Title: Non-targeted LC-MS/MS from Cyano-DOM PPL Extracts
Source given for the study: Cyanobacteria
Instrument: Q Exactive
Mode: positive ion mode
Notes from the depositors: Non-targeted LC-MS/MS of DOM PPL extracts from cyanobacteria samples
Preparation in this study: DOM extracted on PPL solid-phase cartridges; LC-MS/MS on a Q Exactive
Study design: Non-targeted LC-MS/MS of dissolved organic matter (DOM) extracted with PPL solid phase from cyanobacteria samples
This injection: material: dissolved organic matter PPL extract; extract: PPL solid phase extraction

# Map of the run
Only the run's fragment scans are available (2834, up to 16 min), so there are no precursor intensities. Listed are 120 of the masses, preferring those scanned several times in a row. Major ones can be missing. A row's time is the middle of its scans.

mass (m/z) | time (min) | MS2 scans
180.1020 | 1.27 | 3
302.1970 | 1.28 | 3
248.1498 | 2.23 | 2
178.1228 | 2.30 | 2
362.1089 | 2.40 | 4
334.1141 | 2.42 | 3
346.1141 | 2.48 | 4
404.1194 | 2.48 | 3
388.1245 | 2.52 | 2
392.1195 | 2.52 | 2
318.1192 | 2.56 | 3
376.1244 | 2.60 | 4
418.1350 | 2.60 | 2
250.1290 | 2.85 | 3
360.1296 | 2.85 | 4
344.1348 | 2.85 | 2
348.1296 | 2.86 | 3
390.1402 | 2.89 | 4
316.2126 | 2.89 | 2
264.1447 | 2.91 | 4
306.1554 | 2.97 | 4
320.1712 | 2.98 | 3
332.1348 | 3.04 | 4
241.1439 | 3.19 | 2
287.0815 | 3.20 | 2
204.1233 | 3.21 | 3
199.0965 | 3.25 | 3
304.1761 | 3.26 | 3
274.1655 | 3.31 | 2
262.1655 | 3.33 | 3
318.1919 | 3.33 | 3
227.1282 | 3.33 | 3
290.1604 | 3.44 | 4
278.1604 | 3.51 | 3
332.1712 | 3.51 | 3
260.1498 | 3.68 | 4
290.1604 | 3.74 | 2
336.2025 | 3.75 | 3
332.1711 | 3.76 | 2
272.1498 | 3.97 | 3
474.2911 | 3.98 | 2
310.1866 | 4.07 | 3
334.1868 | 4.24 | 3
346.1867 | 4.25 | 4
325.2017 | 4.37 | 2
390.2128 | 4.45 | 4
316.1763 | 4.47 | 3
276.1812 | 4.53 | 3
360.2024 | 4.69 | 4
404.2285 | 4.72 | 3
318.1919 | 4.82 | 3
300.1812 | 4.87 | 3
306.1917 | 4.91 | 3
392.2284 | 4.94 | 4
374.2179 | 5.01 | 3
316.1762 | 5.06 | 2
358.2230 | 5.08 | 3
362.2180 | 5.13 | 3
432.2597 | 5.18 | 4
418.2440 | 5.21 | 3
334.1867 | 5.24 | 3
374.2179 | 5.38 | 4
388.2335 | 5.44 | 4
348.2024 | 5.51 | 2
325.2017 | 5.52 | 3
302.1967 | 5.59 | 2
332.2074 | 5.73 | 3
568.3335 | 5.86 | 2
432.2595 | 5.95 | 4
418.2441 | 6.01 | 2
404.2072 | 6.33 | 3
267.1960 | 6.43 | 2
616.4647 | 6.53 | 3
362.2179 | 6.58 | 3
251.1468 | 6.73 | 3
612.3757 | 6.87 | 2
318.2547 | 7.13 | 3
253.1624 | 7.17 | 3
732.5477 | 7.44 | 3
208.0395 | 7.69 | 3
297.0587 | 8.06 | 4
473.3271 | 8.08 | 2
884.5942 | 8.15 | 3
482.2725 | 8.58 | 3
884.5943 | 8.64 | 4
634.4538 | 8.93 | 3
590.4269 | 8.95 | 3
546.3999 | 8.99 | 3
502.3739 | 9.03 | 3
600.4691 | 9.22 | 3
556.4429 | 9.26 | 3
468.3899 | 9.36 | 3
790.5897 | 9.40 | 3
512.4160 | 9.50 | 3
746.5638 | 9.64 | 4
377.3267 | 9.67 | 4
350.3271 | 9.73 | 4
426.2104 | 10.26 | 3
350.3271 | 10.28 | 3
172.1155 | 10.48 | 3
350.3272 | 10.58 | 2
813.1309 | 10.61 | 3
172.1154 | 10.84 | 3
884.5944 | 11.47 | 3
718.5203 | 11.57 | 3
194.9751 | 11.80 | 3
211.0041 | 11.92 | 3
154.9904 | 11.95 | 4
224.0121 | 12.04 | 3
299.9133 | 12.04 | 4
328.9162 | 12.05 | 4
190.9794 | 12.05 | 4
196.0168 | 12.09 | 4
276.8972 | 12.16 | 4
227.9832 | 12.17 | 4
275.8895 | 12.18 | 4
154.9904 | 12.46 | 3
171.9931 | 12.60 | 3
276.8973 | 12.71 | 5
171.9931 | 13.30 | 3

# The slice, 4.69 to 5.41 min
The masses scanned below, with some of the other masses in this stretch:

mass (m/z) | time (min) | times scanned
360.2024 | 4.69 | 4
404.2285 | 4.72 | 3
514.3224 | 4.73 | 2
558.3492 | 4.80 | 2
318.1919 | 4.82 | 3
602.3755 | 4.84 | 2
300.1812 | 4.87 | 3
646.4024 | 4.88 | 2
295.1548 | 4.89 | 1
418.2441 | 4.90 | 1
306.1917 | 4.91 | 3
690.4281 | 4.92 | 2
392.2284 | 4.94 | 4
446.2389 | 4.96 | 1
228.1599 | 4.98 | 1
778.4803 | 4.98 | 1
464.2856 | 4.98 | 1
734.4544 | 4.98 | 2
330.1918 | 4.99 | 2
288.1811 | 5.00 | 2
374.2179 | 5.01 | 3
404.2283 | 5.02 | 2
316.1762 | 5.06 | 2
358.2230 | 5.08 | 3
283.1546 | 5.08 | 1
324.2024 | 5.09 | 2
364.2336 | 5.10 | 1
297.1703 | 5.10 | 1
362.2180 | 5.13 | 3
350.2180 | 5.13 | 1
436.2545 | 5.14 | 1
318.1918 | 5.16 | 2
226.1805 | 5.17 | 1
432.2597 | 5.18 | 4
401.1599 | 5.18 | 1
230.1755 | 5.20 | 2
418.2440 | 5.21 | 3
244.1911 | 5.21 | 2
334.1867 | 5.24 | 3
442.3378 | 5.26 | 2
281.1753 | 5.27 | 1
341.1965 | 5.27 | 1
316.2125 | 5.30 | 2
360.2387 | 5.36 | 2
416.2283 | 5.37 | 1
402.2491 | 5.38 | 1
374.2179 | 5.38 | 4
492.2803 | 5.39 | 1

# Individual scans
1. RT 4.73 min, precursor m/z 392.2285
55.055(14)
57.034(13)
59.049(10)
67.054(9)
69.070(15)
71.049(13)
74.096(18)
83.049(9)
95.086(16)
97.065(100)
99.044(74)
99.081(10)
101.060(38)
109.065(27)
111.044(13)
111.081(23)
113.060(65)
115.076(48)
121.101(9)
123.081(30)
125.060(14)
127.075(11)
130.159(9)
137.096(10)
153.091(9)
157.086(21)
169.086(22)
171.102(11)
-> Tentative composition C18H34NO8+.
Peak formulas, by exact mass:
55.055: C4H7+
57.034: C3H5O+
59.049: C3H7O+
67.054: C5H7+
69.070: C5H9+
71.049: C4H7O+
83.049: C5H7O+
95.086: C7H11+
97.065: C6H9O+
99.044: C5H7O2+
99.081: C6H11O+
101.060: C5H9O2+
109.065: C7H9O+
111.044: C6H7O2+
111.081: C7H11O+
113.060: C6H9O2+
115.076: C6H11O2+
121.101: C9H13+
123.081: C8H11O+
125.060: C7H9O2+
127.075: C7H11O2+
137.096: C9H13O+
153.091: C9H13O2+
157.086: C8H13O3+
169.086: C9H13O3+
171.102: C9H15O3+

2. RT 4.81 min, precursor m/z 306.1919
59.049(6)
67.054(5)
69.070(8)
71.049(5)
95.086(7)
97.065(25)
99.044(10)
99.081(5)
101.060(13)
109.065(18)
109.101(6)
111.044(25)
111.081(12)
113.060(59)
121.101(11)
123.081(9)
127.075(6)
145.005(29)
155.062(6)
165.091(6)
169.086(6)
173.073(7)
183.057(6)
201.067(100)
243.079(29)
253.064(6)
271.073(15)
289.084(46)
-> Ion C14H28NO6+, likely [M+NH4]+ of C14H24O6; structure open. Some main peaks are unassigned, so the spectrum may be mixed.

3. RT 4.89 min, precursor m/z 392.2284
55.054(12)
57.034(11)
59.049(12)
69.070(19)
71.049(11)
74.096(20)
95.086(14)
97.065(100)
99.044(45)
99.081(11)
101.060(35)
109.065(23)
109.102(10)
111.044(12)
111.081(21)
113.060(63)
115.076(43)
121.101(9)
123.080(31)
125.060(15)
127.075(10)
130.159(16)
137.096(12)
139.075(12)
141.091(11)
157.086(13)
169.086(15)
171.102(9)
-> Tentative composition C18H34NO8+.
Peak formulas, by exact mass:
55.054: C4H7+
57.034: C3H5O+
59.049: C3H7O+
69.070: C5H9+
71.049: C4H7O+
95.086: C7H11+
97.065: C6H9O+
99.044: C5H7O2+
99.081: C6H11O+
101.060: C5H9O2+
109.065: C7H9O+
109.102: C8H13+
111.044: C6H7O2+
111.081: C7H11O+
113.060: C6H9O2+
115.076: C6H11O2+
121.101: C9H13+
123.080: C8H11O+
125.060: C7H9O2+
127.075: C7H11O2+
137.096: C9H13O+
139.075: C8H11O2+
141.091: C8H13O2+
157.086: C8H13O3+
169.086: C9H13O3+
171.102: C9H15O3+

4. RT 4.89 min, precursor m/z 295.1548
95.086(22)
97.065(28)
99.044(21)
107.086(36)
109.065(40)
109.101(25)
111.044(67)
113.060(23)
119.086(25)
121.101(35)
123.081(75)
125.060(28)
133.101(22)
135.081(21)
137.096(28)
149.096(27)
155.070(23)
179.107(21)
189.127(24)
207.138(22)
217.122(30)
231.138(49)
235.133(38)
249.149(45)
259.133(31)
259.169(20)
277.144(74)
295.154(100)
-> Tentative composition C16H23O5+.
Peak formulas, by exact mass:
95.086: C7H11+
97.065: C6H9O+
99.044: C5H7O2+
107.086: C8H11+
109.065: C7H9O+
109.101: C8H13+
111.044: C6H7O2+
113.060: C6H9O2+
119.086: C9H11+
121.101: C9H13+
123.081: C8H11O+
125.060: C7H9O2+
133.101: C10H13+
135.081: C9H11O+
137.096: C9H13O+
149.096: C10H13O+
155.070: C8H11O3+
179.107: C11H15O2+
189.127: C13H17O+
207.138: C13H19O2+ (loss of C3H4O3)
217.122: C14H17O2+ (loss of C2H6O3)
231.138: C15H19O2+ (loss of CH2O2 + H2O)
235.133: C14H19O3+ (loss of C2H4O2)
249.149: C15H21O3+ (loss of CH2O2)
259.133: C16H19O3+ (loss of 2 H2O)
277.144: C16H21O4+ (loss of H2O)
295.154: precursor

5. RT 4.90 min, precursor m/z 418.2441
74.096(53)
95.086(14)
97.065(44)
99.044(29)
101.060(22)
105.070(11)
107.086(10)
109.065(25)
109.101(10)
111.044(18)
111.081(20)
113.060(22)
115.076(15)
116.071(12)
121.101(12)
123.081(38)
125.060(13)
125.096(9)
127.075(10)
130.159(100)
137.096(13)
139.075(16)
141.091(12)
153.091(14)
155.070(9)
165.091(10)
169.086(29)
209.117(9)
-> Tentative composition C20H36NO8+.
Peak formulas, by exact mass:
95.086: C7H11+
97.065: C6H9O+
99.044: C5H7O2+
101.060: C5H9O2+
105.070: C8H9+
107.086: C8H11+
109.065: C7H9O+
109.101: C8H13+
111.044: C6H7O2+
111.081: C7H11O+
113.060: C6H9O2+
115.076: C6H11O2+
121.101: C9H13+
123.081: C8H11O+
125.060: C7H9O2+
125.096: C8H13O+
127.075: C7H11O2+
137.096: C9H13O+
139.075: C8H11O2+
141.091: C8H13O2+
153.091: C9H13O2+
155.070: C8H11O3+
165.091: C10H13O2+
169.086: C9H13O3+
209.117: C12H17O3+

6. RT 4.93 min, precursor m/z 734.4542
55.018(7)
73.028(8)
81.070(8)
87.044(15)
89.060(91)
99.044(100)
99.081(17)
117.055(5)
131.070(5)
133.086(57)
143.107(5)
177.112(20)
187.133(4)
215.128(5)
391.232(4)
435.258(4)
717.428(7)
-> Ion C33H68NO16+, likely [M+NH4]+ of C33H64O16; structure open.
Peak formulas, by exact mass:
55.018: C3H3O+
73.028: C3H5O2+
81.070: C6H9+
87.044: C4H7O2+
89.060: C4H9O2+
99.044: C5H7O2+
99.081: C6H11O+
117.055: C5H9O3+
131.070: C6H11O3+
133.086: C6H13O3+
143.107: C8H15O2+
177.112: C8H17O4+
187.133: C10H19O3+
215.128: C11H19O4+
391.232: C19H35O8+
717.428: C33H65O16+ (loss of NH3)

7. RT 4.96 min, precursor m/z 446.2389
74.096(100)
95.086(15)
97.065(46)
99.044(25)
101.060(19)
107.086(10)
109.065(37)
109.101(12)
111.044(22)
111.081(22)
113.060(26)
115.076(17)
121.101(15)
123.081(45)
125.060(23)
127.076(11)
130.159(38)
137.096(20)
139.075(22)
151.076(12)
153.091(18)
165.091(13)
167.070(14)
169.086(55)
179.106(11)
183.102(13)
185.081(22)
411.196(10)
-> The ion is C21H36NO9+.
Peak formulas, by exact mass:
95.086: C7H11+
97.065: C6H9O+
99.044: C5H7O2+
101.060: C5H9O2+
107.086: C8H11+
109.065: C7H9O+
109.101: C8H13+
111.044: C6H7O2+
111.081: C7H11O+
113.060: C6H9O2+
115.076: C6H11O2+
121.101: C9H13+
123.081: C8H11O+
125.060: C7H9O2+
127.076: C7H11O2+
137.096: C9H13O+
139.075: C8H11O2+
151.076: C9H11O2+
153.091: C9H13O2+
165.091: C10H13O2+
167.070: C9H11O3+
169.086: C9H13O3+
179.106: C11H15O2+
183.102: C10H15O3+
185.081: C9H13O4+

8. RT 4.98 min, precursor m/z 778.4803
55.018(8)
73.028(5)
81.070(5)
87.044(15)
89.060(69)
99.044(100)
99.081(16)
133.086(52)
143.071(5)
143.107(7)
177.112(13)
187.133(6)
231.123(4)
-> Ion C35H72NO17+, likely [M+NH4]+ of C35H68O17; structure open.
Candidates for C35H68O17 [M+NH4]+, with the chance of each:
C#CCOCCOCCOCCOCCOCCOCCOCCOCCOCCOCCOCCOCCOCCOCCOCCOCCO 0.16
other 0.84
Peak formulas, by exact mass:
55.018: C3H3O+
73.028: C3H5O2+
81.070: C6H9+
87.044: C4H7O2+
89.060: C4H9O2+
99.044: C5H7O2+
99.081: C6H11O+
133.086: C6H13O3+
143.071: C7H11O3+
143.107: C8H15O2+
177.112: C8H17O4+
187.133: C10H19O3+
231.123: C11H19O5+

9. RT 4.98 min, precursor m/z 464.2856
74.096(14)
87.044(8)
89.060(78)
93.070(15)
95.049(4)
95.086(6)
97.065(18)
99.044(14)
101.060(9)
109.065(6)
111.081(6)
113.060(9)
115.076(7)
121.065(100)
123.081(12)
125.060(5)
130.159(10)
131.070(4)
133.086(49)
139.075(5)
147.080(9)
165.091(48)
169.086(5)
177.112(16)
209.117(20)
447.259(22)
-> Ion C22H42NO9+, likely [M+NH4]+ of C22H38O9; structure open.
Candidates for C22H38O9 [M+NH4]+, with the chance of each:
OCCOCCOCCOCCOCCOCCOCCOCCOc1ccccc1 0.27
other 0.73
Peak formulas, by exact mass:
87.044: C4H7O2+
89.060: C4H9O2+
93.070: C7H9+
95.049: C6H7O+
95.086: C7H11+
97.065: C6H9O+
99.044: C5H7O2+
101.060: C5H9O2+
109.065: C7H9O+
111.081: C7H11O+
113.060: C6H9O2+
115.076: C6H11O2+
121.065: C8H9O+
123.081: C8H11O+
125.060: C7H9O2+
131.070: C6H11O3+
133.086: C6H13O3+
139.075: C8H11O2+
147.080: C10H11O+
165.091: C10H13O2+
169.086: C9H13O3+
177.112: C8H17O4+
209.117: C12H17O3+
447.259: C22H39O9+ (loss of NH3)

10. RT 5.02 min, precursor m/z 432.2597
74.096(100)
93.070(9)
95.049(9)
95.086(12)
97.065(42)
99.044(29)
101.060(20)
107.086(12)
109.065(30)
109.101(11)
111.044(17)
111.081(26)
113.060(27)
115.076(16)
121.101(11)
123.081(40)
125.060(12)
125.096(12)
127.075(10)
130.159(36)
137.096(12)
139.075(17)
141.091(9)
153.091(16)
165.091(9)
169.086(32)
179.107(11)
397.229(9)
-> Tentative composition C21H38NO8+.
Peak formulas, by exact mass:
93.070: C7H9+
95.049: C6H7O+
95.086: C7H11+
97.065: C6H9O+
99.044: C5H7O2+
101.060: C5H9O2+
107.086: C8H11+
109.065: C7H9O+
109.101: C8H13+
111.044: C6H7O2+
111.081: C7H11O+
113.060: C6H9O2+
115.076: C6H11O2+
121.101: C9H13+
123.081: C8H11O+
125.060: C7H9O2+
125.096: C8H13O+
127.075: C7H11O2+
137.096: C9H13O+
139.075: C8H11O2+
141.091: C8H13O2+
153.091: C9H13O2+
165.091: C10H13O2+
169.086: C9H13O3+
179.107: C11H15O2+

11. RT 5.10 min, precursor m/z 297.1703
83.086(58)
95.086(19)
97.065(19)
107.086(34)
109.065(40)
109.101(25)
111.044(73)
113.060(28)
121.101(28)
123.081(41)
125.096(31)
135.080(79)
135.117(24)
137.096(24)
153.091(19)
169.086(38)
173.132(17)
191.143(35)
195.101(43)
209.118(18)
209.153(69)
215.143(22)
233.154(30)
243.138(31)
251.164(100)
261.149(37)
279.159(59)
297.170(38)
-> The ion is C16H25O5+.
Peak formulas, by exact mass:
83.086: C6H11+
95.086: C7H11+
97.065: C6H9O+
107.086: C8H11+
109.065: C7H9O+
109.101: C8H13+
111.044: C6H7O2+
113.060: C6H9O2+
121.101: C9H13+
123.081: C8H11O+
125.096: C8H13O+
135.080: C9H11O+
135.117: C10H15+
137.096: C9H13O+
153.091: C9H13O2+
169.086: C9H13O3+
173.132: C13H17+
191.143: C13H19O+
195.101: C11H15O3+
209.118: C12H17O3+ (loss of C4H8O2)
209.153: C13H21O2+ (loss of C3H4O3)
215.143: C15H19O+
233.154: C15H21O2+ (loss of CH2O2 + H2O)
243.138: C16H19O2+ (loss of 3 H2O)
251.164: C15H23O3+ (loss of CH2O2)
261.149: C16H21O3+ (loss of 2 H2O)
279.159: C16H23O4+ (loss of H2O)
297.170: precursor

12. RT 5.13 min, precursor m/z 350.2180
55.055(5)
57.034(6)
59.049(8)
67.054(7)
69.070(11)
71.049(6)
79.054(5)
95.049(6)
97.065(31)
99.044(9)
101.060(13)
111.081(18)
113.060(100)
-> Ion C16H32NO7+, likely [M+NH4]+ of C16H28O7; structure open.
Peak formulas, by exact mass:
55.055: C4H7+
57.034: C3H5O+
59.049: C3H7O+
67.054: C5H7+
69.070: C5H9+
71.049: C4H7O+
79.054: C6H7+
95.049: C6H7O+
97.065: C6H9O+
99.044: C5H7O2+
101.060: C5H9O2+
111.081: C7H11O+
113.060: C6H9O2+

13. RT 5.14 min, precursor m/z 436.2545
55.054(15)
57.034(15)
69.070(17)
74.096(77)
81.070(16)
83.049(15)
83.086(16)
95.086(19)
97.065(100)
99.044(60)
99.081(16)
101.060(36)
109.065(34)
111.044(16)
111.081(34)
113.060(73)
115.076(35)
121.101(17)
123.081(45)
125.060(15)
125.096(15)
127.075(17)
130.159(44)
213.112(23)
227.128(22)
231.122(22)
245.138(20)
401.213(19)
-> The ion is C20H38NO9+.
Peak formulas, by exact mass:
55.054: C4H7+
57.034: C3H5O+
69.070: C5H9+
81.070: C6H9+
83.049: C5H7O+
83.086: C6H11+
95.086: C7H11+
97.065: C6H9O+
99.044: C5H7O2+
99.081: C6H11O+
101.060: C5H9O2+
109.065: C7H9O+
111.044: C6H7O2+
111.081: C7H11O+
113.060: C6H9O2+
115.076: C6H11O2+
121.101: C9H13+
123.081: C8H11O+
125.060: C7H9O2+
125.096: C8H13O+
127.075: C7H11O2+
213.112: C11H17O4+
227.128: C12H19O4+
231.122: C11H19O5+
245.138: C12H21O5+

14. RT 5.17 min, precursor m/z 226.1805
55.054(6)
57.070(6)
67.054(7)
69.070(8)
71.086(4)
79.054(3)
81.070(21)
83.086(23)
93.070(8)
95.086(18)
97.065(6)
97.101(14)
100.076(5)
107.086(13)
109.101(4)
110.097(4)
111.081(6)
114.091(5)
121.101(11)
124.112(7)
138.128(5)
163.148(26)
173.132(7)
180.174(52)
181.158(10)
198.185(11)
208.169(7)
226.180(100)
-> The ion is C13H24NO2+.
Peak formulas, by exact mass:
55.054: C4H7+
57.070: C4H9+
67.054: C5H7+
69.070: C5H9+
71.086: C5H11+
79.054: C6H7+
81.070: C6H9+
83.086: C6H11+
93.070: C7H9+
95.086: C7H11+
97.065: C6H9O+
97.101: C7H13+
100.076: C5H10NO+
107.086: C8H11+
109.101: C8H13+
110.097: C7H12N+
111.081: C7H11O+
114.091: C6H12NO+
121.101: C9H13+
124.112: C8H14N+
138.128: C9H16N+ (loss of C4H8O2)
163.148: C12H19+ (loss of CH5NO2)
173.132: C13H17+ (loss of 2 H2O + NH3)
180.174: C12H22N+ (loss of CH2O2)
181.158: C12H21O+ (loss of CH3NO)
198.185: C12H24NO+ (loss of CO)
208.169: C13H22NO+ (loss of H2O)
226.180: precursor

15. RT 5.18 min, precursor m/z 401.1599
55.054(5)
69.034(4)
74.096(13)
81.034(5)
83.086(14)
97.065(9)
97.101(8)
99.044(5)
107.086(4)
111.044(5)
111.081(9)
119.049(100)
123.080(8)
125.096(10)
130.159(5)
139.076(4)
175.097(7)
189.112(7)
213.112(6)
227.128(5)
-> Ion C22H25O7+, likely [M+H]+ of C22H24O7; structure open. Likely class: Benzene and substituted derivatives.
Peak formulas, by exact mass:
55.054: C4H7+
69.034: C4H5O+
81.034: C5H5O+
83.086: C6H11+
97.065: C6H9O+
97.101: C7H13+
99.044: C5H7O2+
107.086: C8H11+
111.044: C6H7O2+
111.081: C7H11O+
119.049: C8H7O+
123.080: C8H11O+
125.096: C8H13O+
139.076: C8H11O2+
175.097: C8H15O4+
189.112: C9H17O4+
213.112: C11H17O4+
227.128: C12H19O4+

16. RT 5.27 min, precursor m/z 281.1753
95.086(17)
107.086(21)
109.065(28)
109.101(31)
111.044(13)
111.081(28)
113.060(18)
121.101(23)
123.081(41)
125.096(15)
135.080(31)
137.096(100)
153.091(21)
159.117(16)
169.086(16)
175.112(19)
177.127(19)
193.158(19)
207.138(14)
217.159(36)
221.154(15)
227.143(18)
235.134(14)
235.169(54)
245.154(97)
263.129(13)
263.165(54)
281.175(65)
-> Tentative composition C16H25O4+.
Peak formulas, by exact mass:
95.086: C7H11+
107.086: C8H11+
109.065: C7H9O+
109.101: C8H13+
111.044: C6H7O2+
111.081: C7H11O+
113.060: C6H9O2+
121.101: C9H13+
123.081: C8H11O+
125.096: C8H13O+
135.080: C9H11O+
137.096: C9H13O+
153.091: C9H13O2+
159.117: C12H15+
169.086: C9H13O3+
175.112: C12H15O+
177.127: C12H17O+
193.158: C13H21O+ (loss of C3H4O3)
207.138: C13H19O2+ (loss of C3H6O2)
217.159: C15H21O+ (loss of CH2O2 + H2O)
221.154: C14H21O2+ (loss of C2H4O2)
227.143: C16H19O+ (loss of 3 H2O)
235.134: C14H19O3+ (loss of C2H6O)
235.169: C15H23O2+ (loss of CH2O2)
245.154: C16H21O2+ (loss of 2 H2O)
263.165: C16H23O3+ (loss of H2O)
281.175: precursor

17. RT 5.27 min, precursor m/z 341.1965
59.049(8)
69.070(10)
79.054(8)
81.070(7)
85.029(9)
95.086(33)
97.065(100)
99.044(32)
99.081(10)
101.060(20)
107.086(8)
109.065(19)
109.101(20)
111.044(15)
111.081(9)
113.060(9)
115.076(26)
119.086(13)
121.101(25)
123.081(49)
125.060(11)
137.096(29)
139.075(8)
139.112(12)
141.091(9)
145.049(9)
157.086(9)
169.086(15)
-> Tentative composition C18H29O6+.
Peak formulas, by exact mass:
59.049: C3H7O+
69.070: C5H9+
79.054: C6H7+
81.070: C6H9+
85.029: C4H5O2+
95.086: C7H11+
97.065: C6H9O+
99.044: C5H7O2+
99.081: C6H11O+
101.060: C5H9O2+
107.086: C8H11+
109.065: C7H9O+
109.101: C8H13+
111.044: C6H7O2+
111.081: C7H11O+
113.060: C6H9O2+
115.076: C6H11O2+
119.086: C9H11+
121.101: C9H13+
123.081: C8H11O+
125.060: C7H9O2+
137.096: C9H13O+
139.075: C8H11O2+
139.112: C9H15O+
141.091: C8H13O2+
145.049: C6H9O4+
157.086: C8H13O3+
169.086: C9H13O3+

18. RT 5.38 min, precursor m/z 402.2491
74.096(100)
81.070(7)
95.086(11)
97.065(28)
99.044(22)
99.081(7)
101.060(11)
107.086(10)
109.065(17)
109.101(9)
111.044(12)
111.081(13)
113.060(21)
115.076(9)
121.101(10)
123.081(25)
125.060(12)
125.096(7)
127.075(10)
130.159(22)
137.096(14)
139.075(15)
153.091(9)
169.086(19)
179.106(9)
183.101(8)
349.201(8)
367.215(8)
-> The ion is C20H36NO7+.
Peak formulas, by exact mass:
81.070: C6H9+
95.086: C7H11+
97.065: C6H9O+
99.044: C5H7O2+
99.081: C6H11O+
101.060: C5H9O2+
107.086: C8H11+
109.065: C7H9O+
109.101: C8H13+
111.044: C6H7O2+
111.081: C7H11O+
113.060: C6H9O2+
115.076: C6H11O2+
121.101: C9H13+
123.081: C8H11O+
125.060: C7H9O2+
125.096: C8H13O+
127.075: C7H11O2+
137.096: C9H13O+
139.075: C8H11O2+
153.091: C9H13O2+
169.086: C9H13O3+
179.106: C11H15O2+
183.101: C10H15O3+
349.201: C20H29O5+ (loss of 2 H2O + NH3)

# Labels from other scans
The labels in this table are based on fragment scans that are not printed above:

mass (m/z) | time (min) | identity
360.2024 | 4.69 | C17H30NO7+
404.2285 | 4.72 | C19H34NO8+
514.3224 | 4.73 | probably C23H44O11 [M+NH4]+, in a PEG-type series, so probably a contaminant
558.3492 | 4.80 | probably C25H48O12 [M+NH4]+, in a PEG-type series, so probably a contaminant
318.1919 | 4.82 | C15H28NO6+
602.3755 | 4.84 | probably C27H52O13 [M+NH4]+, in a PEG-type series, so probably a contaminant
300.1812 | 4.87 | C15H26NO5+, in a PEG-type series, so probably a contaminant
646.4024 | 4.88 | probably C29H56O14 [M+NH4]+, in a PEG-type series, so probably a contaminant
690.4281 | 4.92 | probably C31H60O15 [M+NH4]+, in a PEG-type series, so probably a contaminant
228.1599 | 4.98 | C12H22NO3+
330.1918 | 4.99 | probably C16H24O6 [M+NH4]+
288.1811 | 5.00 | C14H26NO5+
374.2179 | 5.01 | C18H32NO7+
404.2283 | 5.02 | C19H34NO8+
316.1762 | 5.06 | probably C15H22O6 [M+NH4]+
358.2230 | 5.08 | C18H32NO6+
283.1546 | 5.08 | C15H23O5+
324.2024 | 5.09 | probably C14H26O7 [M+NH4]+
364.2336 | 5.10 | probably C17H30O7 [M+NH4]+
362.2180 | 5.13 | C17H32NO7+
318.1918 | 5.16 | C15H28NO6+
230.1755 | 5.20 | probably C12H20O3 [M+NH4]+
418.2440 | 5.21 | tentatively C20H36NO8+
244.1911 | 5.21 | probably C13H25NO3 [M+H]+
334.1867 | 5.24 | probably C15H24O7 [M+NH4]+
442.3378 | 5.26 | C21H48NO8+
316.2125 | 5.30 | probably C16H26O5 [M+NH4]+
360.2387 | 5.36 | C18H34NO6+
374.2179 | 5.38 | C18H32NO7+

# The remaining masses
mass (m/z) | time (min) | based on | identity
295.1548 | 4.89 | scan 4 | tentatively C16H23O5+
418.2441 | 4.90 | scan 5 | tentatively C20H36NO8+
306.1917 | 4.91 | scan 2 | probably C14H24O6 [M+NH4]+ (the spectrum may be mixed)
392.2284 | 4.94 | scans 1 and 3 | tentatively C18H34NO8+, in a PEG-type series, so probably a contaminant
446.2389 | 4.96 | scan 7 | C21H36NO9+
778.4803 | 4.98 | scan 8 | probably C35H68O17 [M+NH4]+, in a PEG-type series, so probably a contaminant
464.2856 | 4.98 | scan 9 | probably C22H38O9 [M+NH4]+
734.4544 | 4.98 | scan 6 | probably C33H64O16 [M+NH4]+, in a PEG-type series, so probably a contaminant
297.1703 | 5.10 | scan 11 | C16H25O5+
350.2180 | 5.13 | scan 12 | probably C16H28O7 [M+NH4]+
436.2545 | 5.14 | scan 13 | C20H38NO9+, in a PEG-type series, so probably a contaminant
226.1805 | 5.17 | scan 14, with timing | probably [M+H-H2O]+ of the molecule that gives 244.1911 (C13H25NO3)
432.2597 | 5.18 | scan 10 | tentatively C21H38NO8+, in a PEG-type series, so probably a contaminant
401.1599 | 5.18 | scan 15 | probably C22H24O7 [M+H]+
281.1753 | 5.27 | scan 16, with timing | probably [M+H-H2O]+ of the molecule that gives 316.2125 (C16H26O5)
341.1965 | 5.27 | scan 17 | tentatively C18H29O6+
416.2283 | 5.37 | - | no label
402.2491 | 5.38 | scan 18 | C20H36NO7+
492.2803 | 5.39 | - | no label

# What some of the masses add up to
- At 5.21 min, 2 masses probably come from one molecule, C13H25NO3: 244.1911 [M+H]+ and 226.1805 [M+H-H2O]+.
- At 5.30 min, 2 masses probably come from one molecule, C16H26O5: 316.2125 [M+NH4]+ and 281.1753 [M+H-H2O]+.